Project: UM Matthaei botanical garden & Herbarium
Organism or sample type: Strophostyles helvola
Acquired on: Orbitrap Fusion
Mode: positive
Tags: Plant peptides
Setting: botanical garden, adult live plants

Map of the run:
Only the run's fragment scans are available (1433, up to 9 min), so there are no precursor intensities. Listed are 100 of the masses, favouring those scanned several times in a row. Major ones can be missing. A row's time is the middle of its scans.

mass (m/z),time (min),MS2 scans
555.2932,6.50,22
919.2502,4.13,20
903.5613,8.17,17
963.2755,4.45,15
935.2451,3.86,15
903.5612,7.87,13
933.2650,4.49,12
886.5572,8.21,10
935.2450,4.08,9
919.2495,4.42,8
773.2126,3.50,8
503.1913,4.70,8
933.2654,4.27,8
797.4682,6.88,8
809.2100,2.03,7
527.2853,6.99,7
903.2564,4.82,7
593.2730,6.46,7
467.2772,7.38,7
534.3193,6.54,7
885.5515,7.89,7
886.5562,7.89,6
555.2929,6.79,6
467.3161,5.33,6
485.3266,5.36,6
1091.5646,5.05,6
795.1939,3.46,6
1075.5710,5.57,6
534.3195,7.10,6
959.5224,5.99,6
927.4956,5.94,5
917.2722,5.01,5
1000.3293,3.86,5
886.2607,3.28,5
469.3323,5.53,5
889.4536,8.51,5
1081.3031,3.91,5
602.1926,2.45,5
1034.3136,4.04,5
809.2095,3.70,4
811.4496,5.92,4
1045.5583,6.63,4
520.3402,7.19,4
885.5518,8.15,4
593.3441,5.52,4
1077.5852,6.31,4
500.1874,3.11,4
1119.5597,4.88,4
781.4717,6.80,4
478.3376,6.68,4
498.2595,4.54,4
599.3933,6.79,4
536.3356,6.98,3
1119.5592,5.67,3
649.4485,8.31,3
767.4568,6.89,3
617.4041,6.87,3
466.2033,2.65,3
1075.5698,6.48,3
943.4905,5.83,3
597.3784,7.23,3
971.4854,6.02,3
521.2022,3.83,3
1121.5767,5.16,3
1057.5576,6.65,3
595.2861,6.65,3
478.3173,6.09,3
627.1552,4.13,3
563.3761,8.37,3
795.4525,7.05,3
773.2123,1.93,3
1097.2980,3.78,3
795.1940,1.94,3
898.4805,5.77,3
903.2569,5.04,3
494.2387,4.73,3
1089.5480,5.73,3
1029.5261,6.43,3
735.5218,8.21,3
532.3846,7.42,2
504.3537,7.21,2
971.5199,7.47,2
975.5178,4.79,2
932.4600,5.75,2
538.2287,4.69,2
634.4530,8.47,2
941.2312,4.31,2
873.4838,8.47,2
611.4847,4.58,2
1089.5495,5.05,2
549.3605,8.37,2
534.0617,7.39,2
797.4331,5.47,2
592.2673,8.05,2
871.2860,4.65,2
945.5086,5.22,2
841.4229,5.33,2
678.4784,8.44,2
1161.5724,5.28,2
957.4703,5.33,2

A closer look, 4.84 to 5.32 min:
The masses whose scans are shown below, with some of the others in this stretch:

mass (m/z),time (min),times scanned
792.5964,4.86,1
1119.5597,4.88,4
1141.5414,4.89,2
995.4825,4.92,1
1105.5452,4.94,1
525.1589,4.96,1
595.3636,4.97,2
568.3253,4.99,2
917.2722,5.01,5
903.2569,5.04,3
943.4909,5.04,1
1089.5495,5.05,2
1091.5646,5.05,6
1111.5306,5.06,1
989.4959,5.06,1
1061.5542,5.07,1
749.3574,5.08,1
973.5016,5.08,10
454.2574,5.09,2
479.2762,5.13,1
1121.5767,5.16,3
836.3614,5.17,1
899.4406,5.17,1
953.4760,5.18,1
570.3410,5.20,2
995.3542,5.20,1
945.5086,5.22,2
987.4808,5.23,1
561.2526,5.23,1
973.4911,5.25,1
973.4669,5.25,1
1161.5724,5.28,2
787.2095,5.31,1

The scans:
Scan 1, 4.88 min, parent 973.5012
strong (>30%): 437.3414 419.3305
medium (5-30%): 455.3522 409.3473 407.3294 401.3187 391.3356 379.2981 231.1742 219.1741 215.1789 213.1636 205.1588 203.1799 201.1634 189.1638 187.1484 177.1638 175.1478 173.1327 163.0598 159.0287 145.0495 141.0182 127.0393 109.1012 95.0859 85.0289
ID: Tentatively CC1(COC2OC(CO)C(O)C(O)C2O)CC(=O)C2(C)CCC3(C)C(=CCC4C5(C)CCC(OC6OC(C(=O)O)C(O)C(O)C6OC6OC(CO)C(O)C(O)C6O)C(C)(CO)C5CCC43C)C2C1 or a related isomer (C48H76O20, [M+H]+).
Peak formulas, by exact mass:
85.0289 = C4H5O2+
95.0859 = C7H11+
109.1012 = C8H13+
127.0393 = C6H7O3+
141.0182 = C6H5O4+
145.0495 = C6H9O4+
159.0287 = C6H7O5+
163.0598 = C6H11O5+
173.1327 = C13H17+
175.1478 = C13H19+
177.1638 = C13H21+
187.1484 = C14H19+
189.1638 = C14H21+
201.1634 = C15H21+
203.1799 = C15H23+
205.1588 = C14H21O+
213.1636 = C16H21+
215.1789 = C16H23+
219.1741 = C15H23O+
231.1742 = C16H23O+
391.3356 = C29H43+
409.3473 = C29H45O+
419.3305 = C30H43O+
437.3414 = C30H45O2+
455.3522 = C30H47O3+

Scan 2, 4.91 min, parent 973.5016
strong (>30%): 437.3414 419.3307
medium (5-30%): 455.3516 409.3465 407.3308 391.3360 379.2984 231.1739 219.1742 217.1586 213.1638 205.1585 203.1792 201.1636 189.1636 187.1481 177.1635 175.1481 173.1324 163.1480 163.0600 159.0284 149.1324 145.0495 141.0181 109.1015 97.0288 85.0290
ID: Tentatively CC1(COC2OC(CO)C(O)C(O)C2O)CC(=O)C2(C)CCC3(C)C(=CCC4C5(C)CCC(OC6OC(C(=O)O)C(O)C(O)C6OC6OC(CO)C(O)C(O)C6O)C(C)(CO)C5CCC43C)C2C1 or a related isomer (C48H76O20, [M+H]+).
Peak formulas, by exact mass:
85.0290 = C4H5O2+
97.0288 = C5H5O2+
109.1015 = C8H13+
141.0181 = C6H5O4+
145.0495 = C6H9O4+
149.1324 = C11H17+
159.0284 = C6H7O5+
163.0600 = C6H11O5+
163.1480 = C12H19+
173.1324 = C13H17+
175.1481 = C13H19+
177.1635 = C13H21+
187.1481 = C14H19+
189.1636 = C14H21+
201.1636 = C15H21+
203.1792 = C15H23+
205.1585 = C14H21O+
213.1638 = C16H21+
217.1586 = C15H21O+
219.1742 = C15H23O+
231.1739 = C16H23O+
379.2984 = C27H39O+
391.3360 = C29H43+
407.3308 = C29H43O+
409.3465 = C29H45O+
419.3307 = C30H43O+
437.3414 = C30H45O2+
455.3516 = C30H47O3+

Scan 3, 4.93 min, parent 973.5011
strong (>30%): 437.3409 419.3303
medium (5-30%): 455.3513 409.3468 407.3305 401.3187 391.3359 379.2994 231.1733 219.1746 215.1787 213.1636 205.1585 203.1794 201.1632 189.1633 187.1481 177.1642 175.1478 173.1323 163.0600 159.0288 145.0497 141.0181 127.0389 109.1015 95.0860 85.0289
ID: Tentatively CC1(COC2OC(CO)C(O)C(O)C2O)CC(=O)C2(C)CCC3(C)C(=CCC4C5(C)CCC(OC6OC(C(=O)O)C(O)C(O)C6OC6OC(CO)C(O)C(O)C6O)C(C)(CO)C5CCC43C)C2C1 or a related isomer (C48H76O20, [M+H]+).
Peak formulas, by exact mass:
85.0289 = C4H5O2+
95.0860 = C7H11+
109.1015 = C8H13+
127.0389 = C6H7O3+
141.0181 = C6H5O4+
145.0497 = C6H9O4+
159.0288 = C6H7O5+
163.0600 = C6H11O5+
173.1323 = C13H17+
175.1478 = C13H19+
177.1642 = C13H21+
187.1481 = C14H19+
189.1633 = C14H21+
201.1632 = C15H21+
203.1794 = C15H23+
205.1585 = C14H21O+
213.1636 = C16H21+
215.1787 = C16H23+
219.1746 = C15H23O+
379.2994 = C27H39O+
391.3359 = C29H43+
407.3305 = C29H43O+
409.3468 = C29H45O+
419.3303 = C30H43O+
437.3409 = C30H45O2+
455.3513 = C30H47O3+

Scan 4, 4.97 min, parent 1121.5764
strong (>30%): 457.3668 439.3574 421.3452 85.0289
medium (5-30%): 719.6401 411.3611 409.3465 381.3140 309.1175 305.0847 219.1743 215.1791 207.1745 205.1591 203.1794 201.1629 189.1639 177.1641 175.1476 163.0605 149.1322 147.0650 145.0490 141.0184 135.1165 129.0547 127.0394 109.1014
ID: Tentatively CC1OC(OC2C(OC3C(OC4CCC5(C)C(CCC6(C)C5CC=C5C7CC(C)(C)C(O)C(OC8OC(CO)C(O)C(O)C8O)C7(C)CCC56C)C4(C)CO)OC(C(=O)O)C(O)C3O)OC(CO)C(O)C2O)C(O)C(O)C1O or a related isomer (C54H88O24, [M+H]+). Class: Prenol lipids.
Peak formulas, by exact mass:
85.0289 = C4H5O2+
109.1014 = C8H13+
127.0394 = C6H7O3+
129.0547 = C6H9O3+
135.1165 = C10H15+
141.0184 = C6H5O4+
145.0490 = C6H9O4+
147.0650 = C6H11O4+
149.1322 = C11H17+
163.0605 = C6H11O5+
175.1476 = C13H19+
177.1641 = C13H21+
189.1639 = C14H21+
203.1794 = C15H23+
205.1591 = C14H21O+
207.1745 = C14H23O+
215.1791 = C16H23+
219.1743 = C15H23O+
309.1175 = C12H21O9+
409.3465 = C29H45O+
411.3611 = C29H47O+
439.3574 = C30H47O2+
457.3668 = C30H49O3+

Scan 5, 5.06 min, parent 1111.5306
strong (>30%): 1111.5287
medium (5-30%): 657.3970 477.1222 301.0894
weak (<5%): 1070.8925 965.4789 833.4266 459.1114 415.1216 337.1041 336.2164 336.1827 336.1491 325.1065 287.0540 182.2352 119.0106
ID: Ion C53H84NaO23+, likely [M+Na]+ of C53H84O23; structure open. Class: Prenol lipids.
Peak formulas, by exact mass:
119.0106 = C5H4NaO2+
301.0894 = C11H18NaO8+
325.1065 = C19H17O5+
337.1041 = C18H18NaO5+
415.1216 = C16H24NaO11+
459.1114 = C17H24NaO13+
477.1222 = C17H26NaO14+
657.3970 = C36H58NaO9+
1111.5287 = precursor
Structure candidates for C53H84O23 [M+Na]+, most likely first:
CC1OC(OC2C(OC3C(OC4CCC5(C)C(CCC6(C)C5CC=C5C7CC(C)(COC8OC(CO)C(O)C(O)C8O)CC(=O)C7(C)CCC56C)C4(C)CO)OC(C(=O)O)C(O)C3O)OCC(O)C2O)C(O)C(O)C1O 29%
CC1OC(OC2C(OC3CCC4(C)C(CCC5(C)C4CC=C4C6CC(C)(CO)CCC6(C(=O)OC6OC(CO)C(O)C(O)C6O)CCC45C)C3(C)C)OC(C(=O)O)C(O)C2OC2OCC(O)C(O)C2O)C(O)C(O)C1O 4%
none of these 67%

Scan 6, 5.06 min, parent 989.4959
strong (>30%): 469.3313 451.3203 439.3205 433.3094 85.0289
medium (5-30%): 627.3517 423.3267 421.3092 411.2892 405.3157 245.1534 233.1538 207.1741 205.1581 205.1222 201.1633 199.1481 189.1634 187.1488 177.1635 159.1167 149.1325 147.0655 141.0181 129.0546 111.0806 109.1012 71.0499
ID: Ion C48H77O21+, likely [M+H]+ of C48H76O21; structure open.
Peak formulas, by exact mass:
71.0499 = C4H7O+
85.0289 = C4H5O2+
109.1012 = C8H13+
111.0806 = C7H11O+
129.0546 = C6H9O3+
141.0181 = C6H5O4+
147.0655 = C6H11O4+
149.1325 = C11H17+
159.1167 = C12H15+
177.1635 = C13H21+
187.1488 = C14H19+
189.1634 = C14H21+
199.1481 = C15H19+
201.1633 = C15H21+
205.1222 = C13H17O2+
205.1581 = C14H21O+
207.1741 = C14H23O+
233.1538 = C15H21O2+
245.1534 = C16H21O2+
405.3157 = C29H41O+
411.2892 = C27H39O3+
421.3092 = C29H41O2+
423.3267 = C29H43O2+
433.3094 = C30H41O2+
439.3205 = C29H43O3+
451.3203 = C30H43O3+
469.3313 = C30H45O4+
627.3517 = C36H51O9+

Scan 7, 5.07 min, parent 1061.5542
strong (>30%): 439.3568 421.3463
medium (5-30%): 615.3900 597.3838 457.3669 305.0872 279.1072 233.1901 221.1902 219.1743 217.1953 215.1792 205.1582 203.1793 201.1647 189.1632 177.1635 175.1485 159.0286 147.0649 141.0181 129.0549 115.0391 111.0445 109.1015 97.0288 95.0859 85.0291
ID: Ion C52H85O22+, likely [M+H]+ of C52H84O22; structure open.
Peak formulas, by exact mass:
85.0291 = C4H5O2+
95.0859 = C7H11+
97.0288 = C5H5O2+
109.1015 = C8H13+
111.0445 = C6H7O2+
115.0391 = C5H7O3+
129.0549 = C6H9O3+
141.0181 = C6H5O4+
147.0649 = C6H11O4+
159.0286 = C6H7O5+
175.1485 = C13H19+
177.1635 = C13H21+
189.1632 = C14H21+
201.1647 = C15H21+
203.1793 = C15H23+
205.1582 = C14H21O+
215.1792 = C16H23+
217.1953 = C16H25+
219.1743 = C15H23O+
221.1902 = C15H25O+
233.1901 = C16H25O+
279.1072 = C11H19O8+
305.0872 = C12H17O9+
421.3463 = C30H45O+
439.3568 = C30H47O2+
457.3669 = C30H49O3+
597.3838 = C29H57O12+
615.3900 = C36H55O8+

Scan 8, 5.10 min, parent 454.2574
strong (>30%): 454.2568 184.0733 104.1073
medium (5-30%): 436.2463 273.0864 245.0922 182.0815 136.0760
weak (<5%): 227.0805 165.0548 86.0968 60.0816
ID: Ion C20H41NO8P+, likely [M+H]+ of C20H40NO8P; structure open. Class: Glycerophospholipids.
Peak formulas, by exact mass:
86.0968 = C5H12N+
104.1073 = C5H14NO+
136.0760 = C8H10NO+
165.0548 = C9H9O3+
182.0815 = C9H12NO3+
184.0733 = C5H15NO4P+
436.2463 = C20H39NO7P+ (loss of H2O)
454.2568 = precursor

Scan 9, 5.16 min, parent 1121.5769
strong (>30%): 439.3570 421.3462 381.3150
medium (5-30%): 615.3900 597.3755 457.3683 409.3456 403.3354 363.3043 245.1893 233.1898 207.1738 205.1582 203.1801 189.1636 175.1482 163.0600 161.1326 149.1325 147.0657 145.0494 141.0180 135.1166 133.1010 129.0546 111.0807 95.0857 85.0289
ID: Tentatively CC1OC(OC2C(OC3C(OC4CCC5(C)C(CCC6(C)C5CC=C5C7CC(C)(C)C(O)C(OC8OC(CO)C(O)C(O)C8O)C7(C)CCC56C)C4(C)CO)OC(C(=O)O)C(O)C3O)OC(CO)C(O)C2O)C(O)C(O)C1O or a related isomer (C54H88O24, [M+H]+). Class: Prenol lipids.
Peak formulas, by exact mass:
85.0289 = C4H5O2+
95.0857 = C7H11+
111.0807 = C7H11O+
129.0546 = C6H9O3+
133.1010 = C10H13+
135.1166 = C10H15+
141.0180 = C6H5O4+
145.0494 = C6H9O4+
147.0657 = C6H11O4+
149.1325 = C11H17+
161.1326 = C12H17+
163.0600 = C6H11O5+
175.1482 = C13H19+
189.1636 = C14H21+
203.1801 = C15H23+
205.1582 = C14H21O+
207.1738 = C14H23O+
233.1898 = C16H25O+
245.1893 = C17H25O+
363.3043 = C27H39+
381.3150 = C27H41O+
403.3354 = C30H43+
409.3456 = C29H45O+
421.3462 = C30H45O+
439.3570 = C30H47O2+
457.3683 = C30H49O3+

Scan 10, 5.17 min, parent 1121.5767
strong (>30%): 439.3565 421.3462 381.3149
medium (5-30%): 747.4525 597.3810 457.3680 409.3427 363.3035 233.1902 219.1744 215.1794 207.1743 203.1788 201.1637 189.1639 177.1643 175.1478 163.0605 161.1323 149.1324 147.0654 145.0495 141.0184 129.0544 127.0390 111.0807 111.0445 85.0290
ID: Tentatively CC1OC(OC2C(OC3C(OC4CCC5(C)C(CCC6(C)C5CC=C5C7CC(C)(C)C(O)C(OC8OC(CO)C(O)C(O)C8O)C7(C)CCC56C)C4(C)CO)OC(C(=O)O)C(O)C3O)OC(CO)C(O)C2O)C(O)C(O)C1O or a related isomer (C54H88O24, [M+H]+). Class: Prenol lipids.
Peak formulas, by exact mass:
85.0290 = C4H5O2+
111.0445 = C6H7O2+
111.0807 = C7H11O+
127.0390 = C6H7O3+
129.0544 = C6H9O3+
141.0184 = C6H5O4+
145.0495 = C6H9O4+
147.0654 = C6H11O4+
149.1324 = C11H17+
161.1323 = C12H17+
163.0605 = C6H11O5+
175.1478 = C13H19+
177.1643 = C13H21+
189.1639 = C14H21+
201.1637 = C15H21+
203.1788 = C15H23+
207.1743 = C14H23O+
215.1794 = C16H23+
219.1744 = C15H23O+
233.1902 = C16H25O+
381.3149 = C27H41O+
421.3462 = C30H45O+
439.3565 = C30H47O2+
457.3680 = C30H49O3+
747.4525 = C38H67O14+

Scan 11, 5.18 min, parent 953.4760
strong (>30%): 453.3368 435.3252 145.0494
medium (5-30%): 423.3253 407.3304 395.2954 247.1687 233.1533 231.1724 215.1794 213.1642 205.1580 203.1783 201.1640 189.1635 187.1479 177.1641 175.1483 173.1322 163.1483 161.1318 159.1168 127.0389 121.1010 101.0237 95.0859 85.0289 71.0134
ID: Best ion formula, uncertain: C48H73O19+. This ion alone may not settle the call.
Peak formulas, by exact mass:
71.0134 = C3H3O2+
85.0289 = C4H5O2+
95.0859 = C7H11+
101.0237 = C4H5O3+
121.1010 = C9H13+
127.0389 = C6H7O3+
145.0494 = C6H9O4+
159.1168 = C12H15+
161.1318 = C12H17+
163.1483 = C12H19+
173.1322 = C13H17+
175.1483 = C13H19+
177.1641 = C13H21+
187.1479 = C14H19+
189.1635 = C14H21+
201.1640 = C15H21+
205.1580 = C14H21O+
213.1642 = C16H21+
215.1794 = C16H23+
233.1533 = C15H21O2+
247.1687 = C16H23O2+
395.2954 = C27H39O2+
407.3304 = C29H43O+
423.3253 = C29H43O2+
435.3252 = C30H43O2+
453.3368 = C30H45O3+

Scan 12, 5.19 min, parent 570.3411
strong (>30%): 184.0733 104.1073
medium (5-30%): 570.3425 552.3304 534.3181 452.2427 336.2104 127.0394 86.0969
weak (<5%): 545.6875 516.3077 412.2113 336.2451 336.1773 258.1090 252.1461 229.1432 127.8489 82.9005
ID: A weak lead: LPC 18:1;O3, C26H52NO10P, [M+H]+.
Peak formulas, by exact mass:
86.0969 = C5H12N+
104.1073 = C5H14NO+
127.0394 = C6H7O3+
184.0733 = C5H15NO4P+
452.2427 = C20H39NO8P+ (loss of C6H14O2)
516.3077 = C26H47NO7P+ (loss of 3 H2O)
534.3181 = C26H49NO8P+ (loss of 2 H2O)
552.3304 = C26H51NO9P+ (loss of H2O)
570.3425 = precursor

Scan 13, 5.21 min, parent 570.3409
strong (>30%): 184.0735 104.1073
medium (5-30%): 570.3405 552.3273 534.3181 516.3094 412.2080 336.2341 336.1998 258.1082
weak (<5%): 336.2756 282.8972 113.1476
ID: A weak lead: LPC 18:1;O3, C26H52NO10P, [M+H]+.
Peak formulas, by exact mass:
104.1073 = C5H14NO+
184.0735 = C5H15NO4P+
336.2756 = C17H38NO5+
516.3094 = C26H47NO7P+ (loss of 3 H2O)
534.3181 = C26H49NO8P+ (loss of 2 H2O)
570.3405 = precursor

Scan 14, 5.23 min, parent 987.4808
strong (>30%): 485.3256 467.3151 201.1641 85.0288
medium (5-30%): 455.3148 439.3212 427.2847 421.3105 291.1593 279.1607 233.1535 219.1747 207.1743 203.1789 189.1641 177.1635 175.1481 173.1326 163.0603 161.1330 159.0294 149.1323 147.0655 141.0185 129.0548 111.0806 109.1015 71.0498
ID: Ion C48H75O21+, likely [M+H]+ of C48H74O21; structure open.
Peak formulas, by exact mass:
71.0498 = C4H7O+
85.0288 = C4H5O2+
109.1015 = C8H13+
111.0806 = C7H11O+
129.0548 = C6H9O3+
141.0185 = C6H5O4+
147.0655 = C6H11O4+
149.1323 = C11H17+
159.0294 = C6H7O5+
161.1330 = C12H17+
163.0603 = C6H11O5+
173.1326 = C13H17+
175.1481 = C13H19+
177.1635 = C13H21+
189.1641 = C14H21+
201.1641 = C15H21+
203.1789 = C15H23+
207.1743 = C14H23O+
219.1747 = C15H23O+
233.1535 = C15H21O2+
291.1593 = C17H23O4+
421.3105 = C29H41O2+
427.2847 = C27H39O4+
439.3212 = C29H43O3+
455.3148 = C29H43O4+
467.3151 = C30H43O4+
485.3256 = C30H45O5+

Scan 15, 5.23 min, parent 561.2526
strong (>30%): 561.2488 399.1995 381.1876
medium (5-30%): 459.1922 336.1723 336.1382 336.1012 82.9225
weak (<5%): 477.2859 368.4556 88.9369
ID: Losses from the precursor: C6H10O5 to 399.1995. Tentative formulas, best first: C31H37N4O4S+, score 0.09.

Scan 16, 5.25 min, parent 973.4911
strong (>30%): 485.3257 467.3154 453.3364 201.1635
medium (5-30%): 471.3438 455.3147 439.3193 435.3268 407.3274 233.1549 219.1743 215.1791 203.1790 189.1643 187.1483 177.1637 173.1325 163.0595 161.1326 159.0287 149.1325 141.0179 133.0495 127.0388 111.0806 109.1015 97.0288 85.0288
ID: Best ion formula, uncertain: C48H75O20+. What was isolated is the M+2 isotope of that ion.

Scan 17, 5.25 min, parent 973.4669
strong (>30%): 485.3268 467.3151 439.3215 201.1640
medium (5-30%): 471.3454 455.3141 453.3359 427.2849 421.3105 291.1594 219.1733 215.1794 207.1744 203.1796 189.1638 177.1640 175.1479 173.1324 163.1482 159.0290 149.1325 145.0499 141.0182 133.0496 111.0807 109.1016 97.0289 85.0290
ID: By mass alone: 173.1324 C13H17+, 163.1482 C12H19+, 159.0290 C6H7O5+, 149.1325 C11H17+, 145.0499 C6H9O4+, 141.0182 C6H5O4+, 133.0496 C5H9O4+, 111.0807 C7H11O+, 109.1016 C8H13+, 97.0289 C5H5O2+, 85.0290 C4H5O2+.

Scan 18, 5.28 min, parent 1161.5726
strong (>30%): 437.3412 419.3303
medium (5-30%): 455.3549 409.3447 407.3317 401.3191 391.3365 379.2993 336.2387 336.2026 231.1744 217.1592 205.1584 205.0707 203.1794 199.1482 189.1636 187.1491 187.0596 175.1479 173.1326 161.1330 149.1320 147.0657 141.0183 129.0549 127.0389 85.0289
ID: Ion C56H89O25+, likely [M+H]+ of C56H88O25; structure open. A better scan would help confirm this.
Peak formulas, by exact mass:
85.0289 = C4H5O2+
127.0389 = C6H7O3+
129.0549 = C6H9O3+
141.0183 = C6H5O4+
147.0657 = C6H11O4+
149.1320 = C11H17+
161.1330 = C12H17+
173.1326 = C13H17+
175.1479 = C13H19+
187.0596 = C8H11O5+
187.1491 = C14H19+
189.1636 = C14H21+
199.1482 = C15H19+
203.1794 = C15H23+
205.0707 = C8H13O6+
205.1584 = C14H21O+
217.1592 = C15H21O+
231.1744 = C16H23O+
379.2993 = C27H39O+
391.3365 = C29H43+
407.3317 = C29H43O+
419.3303 = C30H43O+
437.3412 = C30H45O2+

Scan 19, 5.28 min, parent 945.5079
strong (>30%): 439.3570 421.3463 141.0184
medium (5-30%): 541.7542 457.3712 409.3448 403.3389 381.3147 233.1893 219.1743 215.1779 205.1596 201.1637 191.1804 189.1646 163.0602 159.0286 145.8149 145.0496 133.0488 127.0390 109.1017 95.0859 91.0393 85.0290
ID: Ion C47H77O19+, likely [M+H]+ of C47H76O19; structure open.
Peak formulas, by exact mass:
85.0290 = C4H5O2+
91.0393 = C3H7O3+
95.0859 = C7H11+
109.1017 = C8H13+
127.0390 = C6H7O3+
133.0488 = C5H9O4+
141.0184 = C6H5O4+
145.0496 = C6H9O4+
159.0286 = C6H7O5+
163.0602 = C6H11O5+
189.1646 = C14H21+
191.1804 = C14H23+
201.1637 = C15H21+
205.1596 = C14H21O+
219.1743 = C15H23O+
233.1893 = C16H25O+
381.3147 = C27H41O+
421.3463 = C30H45O+
439.3570 = C30H47O2+
Structure candidates for C47H76O19 [M+H]+, most likely first:
Kudzusaponin SA2, CC1(C)CC2C3=CCC4C5(C)CCC(OC6OC(C(=O)O)C(O)C(O)C6OC6OC(CO)C(O)C(O)C6O)C(C)(CO)C5CCC4(C)C3(C)CCC2(C)C(OC2OCC(O)C(O)C2O)C1O 25%
CC1(C)CC2C3=CCC4C5(C)CCC(OC6OC(C(=O)O)C(O)C(O)C6O)C(C)(CO)C5CCC4(C)C3(C)CCC2(C)C(OC2OCC(O)C(OC3OC(CO)C(O)C(O)C3O)C2O)C1O 4%
none of these 71%

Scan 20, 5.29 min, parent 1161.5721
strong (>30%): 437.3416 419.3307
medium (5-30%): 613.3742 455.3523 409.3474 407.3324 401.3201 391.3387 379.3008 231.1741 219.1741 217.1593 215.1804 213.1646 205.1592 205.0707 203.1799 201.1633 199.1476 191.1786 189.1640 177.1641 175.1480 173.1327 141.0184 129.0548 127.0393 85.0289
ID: Ion C56H89O25+, likely [M+H]+ of C56H88O25; structure open. Class: Prenol lipids. A better scan would help confirm this.
Peak formulas, by exact mass:
85.0289 = C4H5O2+
127.0393 = C6H7O3+
129.0548 = C6H9O3+
141.0184 = C6H5O4+
173.1327 = C13H17+
175.1480 = C13H19+
177.1641 = C13H21+
189.1640 = C14H21+
191.1786 = C14H23+
199.1476 = C15H19+
201.1633 = C15H21+
203.1799 = C15H23+
205.0707 = C8H13O6+
205.1592 = C14H21O+
213.1646 = C16H21+
215.1804 = C16H23+
217.1593 = C15H21O+
219.1741 = C15H23O+
231.1741 = C16H23O+
379.3008 = C27H39O+
401.3201 = C30H41+
407.3324 = C29H43O+
409.3474 = C29H45O+
419.3307 = C30H43O+
437.3416 = C30H45O2+
455.3523 = C30H47O3+

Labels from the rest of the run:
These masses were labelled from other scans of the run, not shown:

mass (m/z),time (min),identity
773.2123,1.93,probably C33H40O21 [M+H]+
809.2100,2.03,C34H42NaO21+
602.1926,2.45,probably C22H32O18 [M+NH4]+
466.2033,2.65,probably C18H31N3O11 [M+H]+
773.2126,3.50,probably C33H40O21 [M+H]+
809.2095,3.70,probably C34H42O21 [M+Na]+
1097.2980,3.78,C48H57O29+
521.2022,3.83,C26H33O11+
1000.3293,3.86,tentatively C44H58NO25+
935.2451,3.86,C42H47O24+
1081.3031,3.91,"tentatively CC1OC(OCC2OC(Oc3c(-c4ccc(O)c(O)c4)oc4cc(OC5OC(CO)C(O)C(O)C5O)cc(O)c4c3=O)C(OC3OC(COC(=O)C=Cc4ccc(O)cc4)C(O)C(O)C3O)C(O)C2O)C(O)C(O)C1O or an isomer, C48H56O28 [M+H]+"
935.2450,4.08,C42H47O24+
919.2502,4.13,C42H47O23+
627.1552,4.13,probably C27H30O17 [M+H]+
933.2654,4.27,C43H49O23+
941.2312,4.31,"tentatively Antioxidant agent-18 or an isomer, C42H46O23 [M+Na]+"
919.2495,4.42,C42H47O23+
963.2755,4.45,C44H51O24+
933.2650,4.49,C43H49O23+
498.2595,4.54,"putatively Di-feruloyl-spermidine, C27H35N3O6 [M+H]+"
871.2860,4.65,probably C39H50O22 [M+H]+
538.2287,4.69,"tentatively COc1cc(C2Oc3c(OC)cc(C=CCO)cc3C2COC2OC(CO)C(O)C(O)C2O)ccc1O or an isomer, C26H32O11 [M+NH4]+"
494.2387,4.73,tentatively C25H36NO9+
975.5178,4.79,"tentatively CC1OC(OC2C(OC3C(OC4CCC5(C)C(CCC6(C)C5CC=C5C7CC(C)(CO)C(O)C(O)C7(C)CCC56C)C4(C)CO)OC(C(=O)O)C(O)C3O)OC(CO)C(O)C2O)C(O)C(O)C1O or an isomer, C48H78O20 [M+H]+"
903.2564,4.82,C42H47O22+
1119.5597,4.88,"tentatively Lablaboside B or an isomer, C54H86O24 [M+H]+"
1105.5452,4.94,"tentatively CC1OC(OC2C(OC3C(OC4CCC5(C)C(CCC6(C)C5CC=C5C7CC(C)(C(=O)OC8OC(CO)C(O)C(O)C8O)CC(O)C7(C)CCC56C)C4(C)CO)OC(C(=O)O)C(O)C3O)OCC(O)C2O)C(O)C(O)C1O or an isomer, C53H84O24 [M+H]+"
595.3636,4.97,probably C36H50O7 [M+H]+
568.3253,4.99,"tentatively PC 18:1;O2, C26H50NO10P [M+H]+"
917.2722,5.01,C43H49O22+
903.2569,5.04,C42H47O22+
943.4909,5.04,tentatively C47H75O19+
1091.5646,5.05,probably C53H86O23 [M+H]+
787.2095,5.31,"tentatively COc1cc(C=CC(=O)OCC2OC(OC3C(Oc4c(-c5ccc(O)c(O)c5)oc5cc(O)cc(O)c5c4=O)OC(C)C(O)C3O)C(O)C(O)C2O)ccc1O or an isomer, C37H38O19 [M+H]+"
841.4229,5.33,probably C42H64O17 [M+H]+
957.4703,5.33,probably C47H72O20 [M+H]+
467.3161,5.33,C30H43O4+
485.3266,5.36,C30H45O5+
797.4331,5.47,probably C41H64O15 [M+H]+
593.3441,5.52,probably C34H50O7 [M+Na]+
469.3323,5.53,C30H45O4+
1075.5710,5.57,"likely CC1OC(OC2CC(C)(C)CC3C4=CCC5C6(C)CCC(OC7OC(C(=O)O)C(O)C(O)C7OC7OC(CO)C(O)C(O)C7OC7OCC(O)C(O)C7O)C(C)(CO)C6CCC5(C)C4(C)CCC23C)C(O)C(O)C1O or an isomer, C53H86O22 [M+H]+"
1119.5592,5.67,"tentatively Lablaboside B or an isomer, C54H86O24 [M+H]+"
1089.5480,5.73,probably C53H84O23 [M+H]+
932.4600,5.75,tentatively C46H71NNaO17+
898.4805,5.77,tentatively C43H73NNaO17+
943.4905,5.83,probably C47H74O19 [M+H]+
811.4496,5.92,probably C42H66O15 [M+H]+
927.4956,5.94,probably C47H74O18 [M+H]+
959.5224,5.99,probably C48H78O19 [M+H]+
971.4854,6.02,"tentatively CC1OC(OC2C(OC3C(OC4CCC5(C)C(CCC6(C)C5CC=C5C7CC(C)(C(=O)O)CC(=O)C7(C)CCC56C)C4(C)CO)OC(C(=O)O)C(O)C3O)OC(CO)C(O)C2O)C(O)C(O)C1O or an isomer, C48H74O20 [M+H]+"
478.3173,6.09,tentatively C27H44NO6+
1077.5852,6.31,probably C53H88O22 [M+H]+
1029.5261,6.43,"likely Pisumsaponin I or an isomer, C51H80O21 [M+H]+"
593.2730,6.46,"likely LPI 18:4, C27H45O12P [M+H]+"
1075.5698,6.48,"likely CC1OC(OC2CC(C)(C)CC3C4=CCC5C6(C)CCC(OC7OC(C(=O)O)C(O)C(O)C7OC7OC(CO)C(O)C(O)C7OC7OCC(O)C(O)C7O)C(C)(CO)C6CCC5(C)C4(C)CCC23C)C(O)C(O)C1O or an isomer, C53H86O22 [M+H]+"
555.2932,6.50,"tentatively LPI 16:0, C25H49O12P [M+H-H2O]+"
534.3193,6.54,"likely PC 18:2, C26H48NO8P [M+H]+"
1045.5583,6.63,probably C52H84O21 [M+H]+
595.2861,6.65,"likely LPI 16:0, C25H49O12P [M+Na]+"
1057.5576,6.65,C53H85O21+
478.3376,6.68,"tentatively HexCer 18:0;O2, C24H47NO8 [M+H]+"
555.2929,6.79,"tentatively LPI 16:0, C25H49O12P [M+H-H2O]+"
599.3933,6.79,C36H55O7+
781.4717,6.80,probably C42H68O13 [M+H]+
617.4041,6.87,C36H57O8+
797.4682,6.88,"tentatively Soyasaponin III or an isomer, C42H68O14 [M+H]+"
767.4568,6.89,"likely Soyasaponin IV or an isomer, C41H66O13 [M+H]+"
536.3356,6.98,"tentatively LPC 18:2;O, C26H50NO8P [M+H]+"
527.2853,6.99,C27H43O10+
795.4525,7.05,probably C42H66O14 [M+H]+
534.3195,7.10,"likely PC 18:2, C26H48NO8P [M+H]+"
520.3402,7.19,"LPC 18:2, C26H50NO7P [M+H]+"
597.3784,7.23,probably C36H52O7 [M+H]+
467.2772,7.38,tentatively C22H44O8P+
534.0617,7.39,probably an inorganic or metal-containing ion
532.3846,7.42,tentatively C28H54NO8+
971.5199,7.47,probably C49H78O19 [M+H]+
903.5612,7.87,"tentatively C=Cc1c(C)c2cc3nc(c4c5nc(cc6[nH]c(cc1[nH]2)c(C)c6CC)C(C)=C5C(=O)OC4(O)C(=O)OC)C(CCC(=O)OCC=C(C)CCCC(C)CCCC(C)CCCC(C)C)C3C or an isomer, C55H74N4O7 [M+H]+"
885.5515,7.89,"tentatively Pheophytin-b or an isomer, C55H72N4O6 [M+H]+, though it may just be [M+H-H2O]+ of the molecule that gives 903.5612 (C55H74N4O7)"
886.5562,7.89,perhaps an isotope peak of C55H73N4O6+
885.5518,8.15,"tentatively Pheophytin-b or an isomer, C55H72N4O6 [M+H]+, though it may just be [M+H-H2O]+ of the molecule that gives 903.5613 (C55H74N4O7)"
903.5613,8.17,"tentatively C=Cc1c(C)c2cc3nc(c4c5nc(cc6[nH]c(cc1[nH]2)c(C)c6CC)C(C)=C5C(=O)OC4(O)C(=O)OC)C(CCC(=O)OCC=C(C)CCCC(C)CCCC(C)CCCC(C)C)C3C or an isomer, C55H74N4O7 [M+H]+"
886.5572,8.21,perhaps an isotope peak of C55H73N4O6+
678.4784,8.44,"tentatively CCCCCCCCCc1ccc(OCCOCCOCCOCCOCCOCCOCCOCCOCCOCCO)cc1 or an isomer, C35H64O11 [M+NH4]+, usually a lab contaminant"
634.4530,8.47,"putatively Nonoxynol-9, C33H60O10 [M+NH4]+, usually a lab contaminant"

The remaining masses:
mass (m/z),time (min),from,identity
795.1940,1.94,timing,probably [M+Na]+ of the molecule that gives 773.2123 (C33H40O21)
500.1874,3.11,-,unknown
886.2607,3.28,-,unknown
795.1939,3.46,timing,probably [M+Na]+ of the molecule that gives 773.2126 (C33H40O21)
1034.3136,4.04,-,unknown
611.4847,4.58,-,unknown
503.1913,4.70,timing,probably [M+H-H2O]+ of the molecule that gives 538.2287 (C26H32O11)
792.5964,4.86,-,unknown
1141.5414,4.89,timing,probably [M+Na]+ of the molecule that gives 1119.5597 (tentatively Lablaboside B or an isomer)
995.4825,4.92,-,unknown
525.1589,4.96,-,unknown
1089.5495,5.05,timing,probably [M+H]+ of the molecule that gives 1111.5306 (C53H84O23)
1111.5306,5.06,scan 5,probably C53H84O23 [M+Na]+
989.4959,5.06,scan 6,probably C48H76O21 [M+H]+
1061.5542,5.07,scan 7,probably C52H84O22 [M+H]+
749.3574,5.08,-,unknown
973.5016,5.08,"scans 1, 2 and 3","tentatively CC1(COC2OC(CO)C(O)C(O)C2O)CC(=O)C2(C)CCC3(C)C(=CCC4C5(C)CCC(OC6OC(C(=O)O)C(O)C(O)C6OC6OC(CO)C(O)C(O)C6O)C(C)(CO)C5CCC43C)C2C1 or an isomer, C48H76O20 [M+H]+"
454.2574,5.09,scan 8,probably C20H40NO8P [M+H]+
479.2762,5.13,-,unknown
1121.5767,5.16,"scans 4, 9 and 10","tentatively CC1OC(OC2C(OC3C(OC4CCC5(C)C(CCC6(C)C5CC=C5C7CC(C)(C)C(O)C(OC8OC(CO)C(O)C(O)C8O)C7(C)CCC56C)C4(C)CO)OC(C(=O)O)C(O)C3O)OC(CO)C(O)C2O)C(O)C(O)C1O or an isomer, C54H88O24 [M+H]+"
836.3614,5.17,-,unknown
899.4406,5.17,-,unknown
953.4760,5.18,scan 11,tentatively C48H73O19+
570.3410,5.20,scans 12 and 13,"tentatively LPC 18:1;O3, C26H52NO10P [M+H]+"
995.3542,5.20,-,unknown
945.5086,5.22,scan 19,probably C47H76O19 [M+H]+
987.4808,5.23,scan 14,probably C48H74O21 [M+H]+
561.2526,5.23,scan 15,unknown
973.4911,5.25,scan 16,perhaps an isotope peak of C48H75O20+
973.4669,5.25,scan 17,unknown
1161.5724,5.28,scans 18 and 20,probably C56H88O25 [M+H]+
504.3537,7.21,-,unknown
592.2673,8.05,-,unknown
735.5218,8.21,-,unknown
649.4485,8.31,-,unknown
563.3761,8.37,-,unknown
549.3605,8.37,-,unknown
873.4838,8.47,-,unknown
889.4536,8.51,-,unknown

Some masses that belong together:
- At 1.93 min, 2 masses probably come from one molecule, C33H40O21: 773.2123 [M+H]+ and 795.1940 [M+Na]+.
- At 3.50 min, 2 masses probably come from one molecule, C33H40O21: 773.2126 [M+H]+ and 795.1939 [M+Na]+.
- At 4.69 min, 2 masses probably come from one molecule, tentatively COc1cc(C2Oc3c(OC)cc(C=CCO)cc3C2COC2OC(CO)C(O)C(O)C2O)ccc1O or an isomer (C26H32O11): 538.2287 [M+NH4]+ and 503.1913 [M+H-H2O]+.
- At 4.88 min, 2 masses probably come from one molecule, tentatively Lablaboside B or an isomer (C54H86O24): 1119.5597 [M+H]+ and 1141.5414 [M+Na]+.
- At 5.06 min, 2 masses probably come from one molecule, C53H84O23: 1111.5306 [M+Na]+ and 1089.5495 [M+H]+.